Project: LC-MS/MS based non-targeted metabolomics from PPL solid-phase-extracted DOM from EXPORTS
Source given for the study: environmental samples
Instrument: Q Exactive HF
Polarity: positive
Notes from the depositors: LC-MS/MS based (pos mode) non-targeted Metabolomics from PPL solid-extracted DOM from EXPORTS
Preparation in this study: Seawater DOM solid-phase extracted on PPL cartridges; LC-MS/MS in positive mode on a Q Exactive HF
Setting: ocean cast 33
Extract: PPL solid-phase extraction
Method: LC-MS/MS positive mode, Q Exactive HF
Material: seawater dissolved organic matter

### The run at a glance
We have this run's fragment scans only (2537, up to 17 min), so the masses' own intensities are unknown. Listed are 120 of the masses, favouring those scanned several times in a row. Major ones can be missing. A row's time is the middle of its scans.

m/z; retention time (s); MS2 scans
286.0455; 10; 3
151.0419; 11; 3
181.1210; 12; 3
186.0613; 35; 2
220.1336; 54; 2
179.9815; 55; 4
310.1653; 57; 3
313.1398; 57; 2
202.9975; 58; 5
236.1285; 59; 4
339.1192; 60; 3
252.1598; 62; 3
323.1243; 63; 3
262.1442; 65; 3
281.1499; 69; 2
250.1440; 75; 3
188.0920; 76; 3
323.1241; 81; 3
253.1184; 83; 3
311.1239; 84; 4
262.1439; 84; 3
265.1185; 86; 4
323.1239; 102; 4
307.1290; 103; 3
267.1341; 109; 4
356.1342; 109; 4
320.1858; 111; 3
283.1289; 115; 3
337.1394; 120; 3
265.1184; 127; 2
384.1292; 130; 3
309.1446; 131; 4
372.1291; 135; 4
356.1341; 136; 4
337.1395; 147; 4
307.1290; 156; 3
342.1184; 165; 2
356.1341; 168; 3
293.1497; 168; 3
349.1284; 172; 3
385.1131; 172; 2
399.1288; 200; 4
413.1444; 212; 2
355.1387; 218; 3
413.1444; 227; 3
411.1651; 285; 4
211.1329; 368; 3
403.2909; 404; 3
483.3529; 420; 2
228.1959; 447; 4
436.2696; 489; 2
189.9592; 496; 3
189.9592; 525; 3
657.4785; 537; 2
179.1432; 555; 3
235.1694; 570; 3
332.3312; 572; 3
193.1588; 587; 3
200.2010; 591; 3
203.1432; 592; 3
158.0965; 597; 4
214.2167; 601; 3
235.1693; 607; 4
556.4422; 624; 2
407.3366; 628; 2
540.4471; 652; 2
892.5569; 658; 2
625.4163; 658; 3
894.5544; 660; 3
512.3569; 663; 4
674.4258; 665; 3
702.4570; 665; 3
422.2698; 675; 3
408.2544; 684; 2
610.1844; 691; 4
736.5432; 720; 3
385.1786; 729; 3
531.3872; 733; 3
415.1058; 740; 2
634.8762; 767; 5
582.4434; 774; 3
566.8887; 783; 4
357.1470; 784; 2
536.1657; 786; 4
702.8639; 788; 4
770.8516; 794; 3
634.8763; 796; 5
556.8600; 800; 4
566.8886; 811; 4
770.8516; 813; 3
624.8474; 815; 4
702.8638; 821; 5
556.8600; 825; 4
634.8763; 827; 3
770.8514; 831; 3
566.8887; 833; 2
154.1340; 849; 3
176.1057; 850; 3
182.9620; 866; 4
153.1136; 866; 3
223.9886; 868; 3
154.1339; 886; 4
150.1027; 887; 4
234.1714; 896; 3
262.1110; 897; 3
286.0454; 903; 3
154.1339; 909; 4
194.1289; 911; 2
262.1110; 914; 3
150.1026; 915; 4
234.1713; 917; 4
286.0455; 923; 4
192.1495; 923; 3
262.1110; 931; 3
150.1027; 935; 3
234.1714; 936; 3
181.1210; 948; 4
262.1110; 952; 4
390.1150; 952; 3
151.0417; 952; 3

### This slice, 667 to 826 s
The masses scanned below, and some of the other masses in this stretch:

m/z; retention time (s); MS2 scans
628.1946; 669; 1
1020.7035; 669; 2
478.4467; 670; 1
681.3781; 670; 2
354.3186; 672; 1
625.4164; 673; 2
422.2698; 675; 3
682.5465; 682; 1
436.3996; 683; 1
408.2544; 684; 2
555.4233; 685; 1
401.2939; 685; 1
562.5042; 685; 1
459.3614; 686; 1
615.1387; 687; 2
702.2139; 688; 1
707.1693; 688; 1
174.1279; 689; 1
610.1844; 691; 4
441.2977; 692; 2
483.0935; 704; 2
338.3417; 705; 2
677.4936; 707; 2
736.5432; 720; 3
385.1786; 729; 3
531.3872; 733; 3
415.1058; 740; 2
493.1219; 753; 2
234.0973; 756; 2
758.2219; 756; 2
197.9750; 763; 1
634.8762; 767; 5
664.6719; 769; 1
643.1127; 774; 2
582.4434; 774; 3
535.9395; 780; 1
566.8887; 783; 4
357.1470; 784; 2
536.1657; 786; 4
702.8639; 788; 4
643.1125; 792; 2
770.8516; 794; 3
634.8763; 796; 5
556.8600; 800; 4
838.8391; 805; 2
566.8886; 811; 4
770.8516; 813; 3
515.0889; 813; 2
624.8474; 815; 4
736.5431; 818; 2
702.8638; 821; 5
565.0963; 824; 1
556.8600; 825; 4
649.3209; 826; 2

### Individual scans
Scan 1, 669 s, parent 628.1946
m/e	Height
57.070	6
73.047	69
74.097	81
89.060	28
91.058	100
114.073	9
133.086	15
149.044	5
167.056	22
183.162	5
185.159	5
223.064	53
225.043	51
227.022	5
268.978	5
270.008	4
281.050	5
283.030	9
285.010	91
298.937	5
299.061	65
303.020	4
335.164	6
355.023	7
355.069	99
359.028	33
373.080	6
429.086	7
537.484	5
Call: Reads as siloxane background ion.

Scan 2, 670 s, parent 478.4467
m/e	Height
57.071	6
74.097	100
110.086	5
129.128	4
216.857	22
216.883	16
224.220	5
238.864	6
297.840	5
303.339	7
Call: Fragments with one fitting formula: 74.097 C4H12N+, 57.071 C4H9+. No formula scored well. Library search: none.

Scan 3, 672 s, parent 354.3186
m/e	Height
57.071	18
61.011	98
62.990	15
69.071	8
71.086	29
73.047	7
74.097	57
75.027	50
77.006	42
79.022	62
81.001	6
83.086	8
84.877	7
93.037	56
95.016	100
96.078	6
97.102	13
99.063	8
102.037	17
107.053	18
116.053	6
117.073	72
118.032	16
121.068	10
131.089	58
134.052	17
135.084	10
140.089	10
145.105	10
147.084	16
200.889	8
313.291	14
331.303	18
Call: Fragments with one fitting formula: 97.102 C7H13+, 83.086 C6H11+, 74.097 C4H12N+, 71.086 C5H11+, 69.071 C5H9+. No formula scored well. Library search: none.

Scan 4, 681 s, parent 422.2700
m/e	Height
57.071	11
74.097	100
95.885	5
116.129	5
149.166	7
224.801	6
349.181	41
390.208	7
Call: Fragments with one fitting formula: 74.097 C4H12N+. Formula candidates: C27H36NO3+, score 0.26. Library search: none.

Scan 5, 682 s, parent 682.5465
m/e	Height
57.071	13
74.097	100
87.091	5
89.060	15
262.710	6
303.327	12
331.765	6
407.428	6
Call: Best ion formula, uncertain: C36H76NO10+. Another ion of the same compound would help confirm this.
Peak assignments:
  57.071 C4H9+
  74.097 C4H12N+

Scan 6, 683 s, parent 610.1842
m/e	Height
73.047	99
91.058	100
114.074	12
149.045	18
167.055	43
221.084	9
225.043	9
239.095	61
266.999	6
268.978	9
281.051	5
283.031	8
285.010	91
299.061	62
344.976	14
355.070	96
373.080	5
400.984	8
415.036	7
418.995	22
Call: Reads as siloxane background ion.

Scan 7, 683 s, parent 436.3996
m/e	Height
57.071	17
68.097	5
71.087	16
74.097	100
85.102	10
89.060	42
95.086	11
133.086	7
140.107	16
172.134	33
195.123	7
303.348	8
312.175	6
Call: Best ion formula, uncertain: C24H54NO5+.
Peak assignments:
  57.071 C4H9+
  71.087 C5H11+
  85.102 C6H13+
  95.086 C7H11+
  172.134 C9H18NO2+
  195.123 C8H19O5+

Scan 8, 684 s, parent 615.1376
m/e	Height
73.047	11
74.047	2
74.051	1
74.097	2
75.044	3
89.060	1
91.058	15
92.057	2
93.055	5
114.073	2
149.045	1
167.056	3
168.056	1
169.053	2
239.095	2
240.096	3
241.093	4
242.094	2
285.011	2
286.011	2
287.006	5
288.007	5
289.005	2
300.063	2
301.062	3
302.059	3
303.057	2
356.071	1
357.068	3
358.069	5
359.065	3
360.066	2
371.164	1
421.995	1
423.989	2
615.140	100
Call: Fragments with one fitting formula: 149.045 C5H9O5+, 93.055 C3H9O3+, 89.060 C4H9O2+, 75.044 C3H7O2+, 74.097 C4H12N+. No formula scored well. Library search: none.

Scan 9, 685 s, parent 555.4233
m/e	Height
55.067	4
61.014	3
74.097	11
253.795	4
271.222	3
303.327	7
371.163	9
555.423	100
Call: Ion formula C30H60NaO7+; adduct and structure open. Another ion of the same compound would help confirm this.

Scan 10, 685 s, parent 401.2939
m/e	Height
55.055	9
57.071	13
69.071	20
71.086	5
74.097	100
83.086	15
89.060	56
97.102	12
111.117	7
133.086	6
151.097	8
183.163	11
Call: Fragments with one fitting formula: 151.097 C6H15O4+, 133.086 C6H13O3+, 111.117 C8H15+, 97.102 C7H13+, 89.060 C4H9O2+, 83.086 C6H11+, 74.097 C4H12N+, 69.071 C5H9+. Commonly read as 89.060 (polyethylene glycol unit), though other structures fit. No formula scored well. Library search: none.

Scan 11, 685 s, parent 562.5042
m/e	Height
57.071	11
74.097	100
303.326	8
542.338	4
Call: Fragments with one fitting formula: 74.097 C4H12N+, 57.071 C4H9+. Formula candidates: C32H68NO6+, score 0.62. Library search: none.

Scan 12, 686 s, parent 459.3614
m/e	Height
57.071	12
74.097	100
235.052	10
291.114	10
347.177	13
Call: Fragments with one fitting formula: 74.097 C4H12N+. Formula candidates: C25H51N2O3S+, score 0.14. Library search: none.

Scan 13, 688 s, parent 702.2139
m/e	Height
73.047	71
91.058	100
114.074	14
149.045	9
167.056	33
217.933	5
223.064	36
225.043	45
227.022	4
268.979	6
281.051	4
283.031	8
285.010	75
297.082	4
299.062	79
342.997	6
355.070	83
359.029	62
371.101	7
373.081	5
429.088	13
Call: Reads as siloxane background ion.

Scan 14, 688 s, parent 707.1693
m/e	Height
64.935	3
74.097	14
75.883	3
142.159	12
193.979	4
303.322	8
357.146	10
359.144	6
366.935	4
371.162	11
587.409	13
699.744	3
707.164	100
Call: Fragments with one fitting formula: 142.159 C9H20N+, 74.097 C4H12N+. No formula scored well. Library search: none.

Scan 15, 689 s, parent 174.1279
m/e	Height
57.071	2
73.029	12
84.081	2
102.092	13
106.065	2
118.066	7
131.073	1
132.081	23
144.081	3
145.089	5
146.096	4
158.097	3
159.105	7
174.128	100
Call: [M+H]+ of C12H15N, probably 2,2,4-Trimethyl-1,2-dihydroquinoline, CC1=CC(C)(C)Nc2ccccc21. Class: Quinolines and derivatives.
Ranked candidates for C12H15N [M+H]+:
  0.76 2,2,4-Trimethyl-1,2-dihydroquinoline, CC1=CC(C)(C)Nc2ccccc21
  0.24 something else
Peak assignments:
  57.071 C4H9+
  84.081 C5H10N+ (C7H6 lost)
  106.065 C7H8N+ (C5H8 lost)
  118.066 C8H8N+ (C4H8 lost)
  132.081 C9H10N+ (C3H6 lost)
  144.081 C10H10N+ (C2H6 lost)
  145.089 C10H11N+•
  146.096 C10H12N+ (C2H4 lost)
  158.097 C11H12N+ (CH4 lost)
  159.105 C11H13N+•
  174.128 C12H16N+ precursor

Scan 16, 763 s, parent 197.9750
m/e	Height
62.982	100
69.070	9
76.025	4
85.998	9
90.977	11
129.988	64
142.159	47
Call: No formula scored well. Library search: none.

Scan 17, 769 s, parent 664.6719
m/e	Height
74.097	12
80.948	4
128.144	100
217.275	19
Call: Best ion formula, uncertain: C42H86N3O2+.
Ranked candidates for C42H82N2O2 [M+NH4]+:
  0.14 CCCCCCCCC=CCCCCCCCC(=O)NC(CCCCNC(=O)CCCCCCCCCCCCCCC)C(C)C
  0.05 CCCCCCC=CCCCCCCCC(=O)NC(CCCCNC(=O)CCCCCCCCCCCCCCCCC)C(C)C
  0.03 CCCCCCCCC=CCCCCCCCC(=O)NCCCCC(NC(=O)CCCCCCCCCCCCCCC)C(C)C
  0.03 CCCCCCC=CCCCCCCCC(=O)NCCCCC(NC(=O)CCCCCCCCCCCCCCCCC)C(C)C
  0.75 something else
Peak assignments:
  74.097 C4H12N+
  128.144 C8H18N+

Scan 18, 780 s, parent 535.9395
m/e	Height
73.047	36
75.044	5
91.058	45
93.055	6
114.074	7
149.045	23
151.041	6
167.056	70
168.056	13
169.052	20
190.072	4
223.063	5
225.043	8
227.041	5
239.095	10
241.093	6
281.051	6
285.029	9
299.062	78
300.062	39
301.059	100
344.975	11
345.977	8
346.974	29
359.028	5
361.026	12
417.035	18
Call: Fragments with one fitting formula: 149.045 C5H9O5+, 93.055 C3H9O3+. No formula scored well. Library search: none.

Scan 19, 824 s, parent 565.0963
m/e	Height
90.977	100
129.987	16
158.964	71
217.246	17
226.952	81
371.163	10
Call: Reads as inorganic or metal-containing ion.

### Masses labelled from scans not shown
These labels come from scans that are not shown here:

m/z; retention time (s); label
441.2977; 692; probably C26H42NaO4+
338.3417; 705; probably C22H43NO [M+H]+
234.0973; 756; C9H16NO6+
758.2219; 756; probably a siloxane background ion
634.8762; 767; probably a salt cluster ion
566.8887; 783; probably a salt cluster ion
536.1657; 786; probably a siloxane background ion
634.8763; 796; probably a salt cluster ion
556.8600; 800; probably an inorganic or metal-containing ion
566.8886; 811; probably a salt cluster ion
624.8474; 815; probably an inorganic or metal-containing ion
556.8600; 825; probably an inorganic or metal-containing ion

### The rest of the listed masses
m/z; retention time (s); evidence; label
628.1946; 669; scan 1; probably a siloxane background ion
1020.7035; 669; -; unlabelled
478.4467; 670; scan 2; unlabelled
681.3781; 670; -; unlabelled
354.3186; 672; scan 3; unlabelled
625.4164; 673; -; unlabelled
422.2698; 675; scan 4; unlabelled
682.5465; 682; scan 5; tentatively C36H76NO10+
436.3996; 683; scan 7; tentatively C24H54NO5+
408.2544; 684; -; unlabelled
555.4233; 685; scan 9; probably C30H60NaO7+
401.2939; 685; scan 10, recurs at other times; unlabelled (perhaps background, or a peak's tail)
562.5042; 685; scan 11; unlabelled
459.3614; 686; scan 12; unlabelled
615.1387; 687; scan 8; unlabelled
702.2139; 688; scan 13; probably a siloxane background ion
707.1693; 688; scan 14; unlabelled
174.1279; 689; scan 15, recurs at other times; likely 2,2,4-Trimethyl-1,2-dihydroquinoline, C12H15N [M+H]+, usually a lab contaminant (perhaps background, or a peak's tail)
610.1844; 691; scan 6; probably a siloxane background ion
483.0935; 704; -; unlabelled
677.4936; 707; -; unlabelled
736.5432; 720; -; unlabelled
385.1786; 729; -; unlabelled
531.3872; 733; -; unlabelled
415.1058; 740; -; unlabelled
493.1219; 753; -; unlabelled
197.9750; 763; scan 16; unlabelled
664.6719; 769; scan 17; tentatively C42H86N3O2+
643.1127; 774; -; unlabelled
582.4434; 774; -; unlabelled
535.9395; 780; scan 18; unlabelled
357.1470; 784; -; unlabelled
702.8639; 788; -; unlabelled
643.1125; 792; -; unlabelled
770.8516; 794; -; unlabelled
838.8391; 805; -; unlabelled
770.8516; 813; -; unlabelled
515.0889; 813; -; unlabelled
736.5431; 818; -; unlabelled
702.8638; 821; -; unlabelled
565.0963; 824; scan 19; probably an inorganic or metal-containing ion
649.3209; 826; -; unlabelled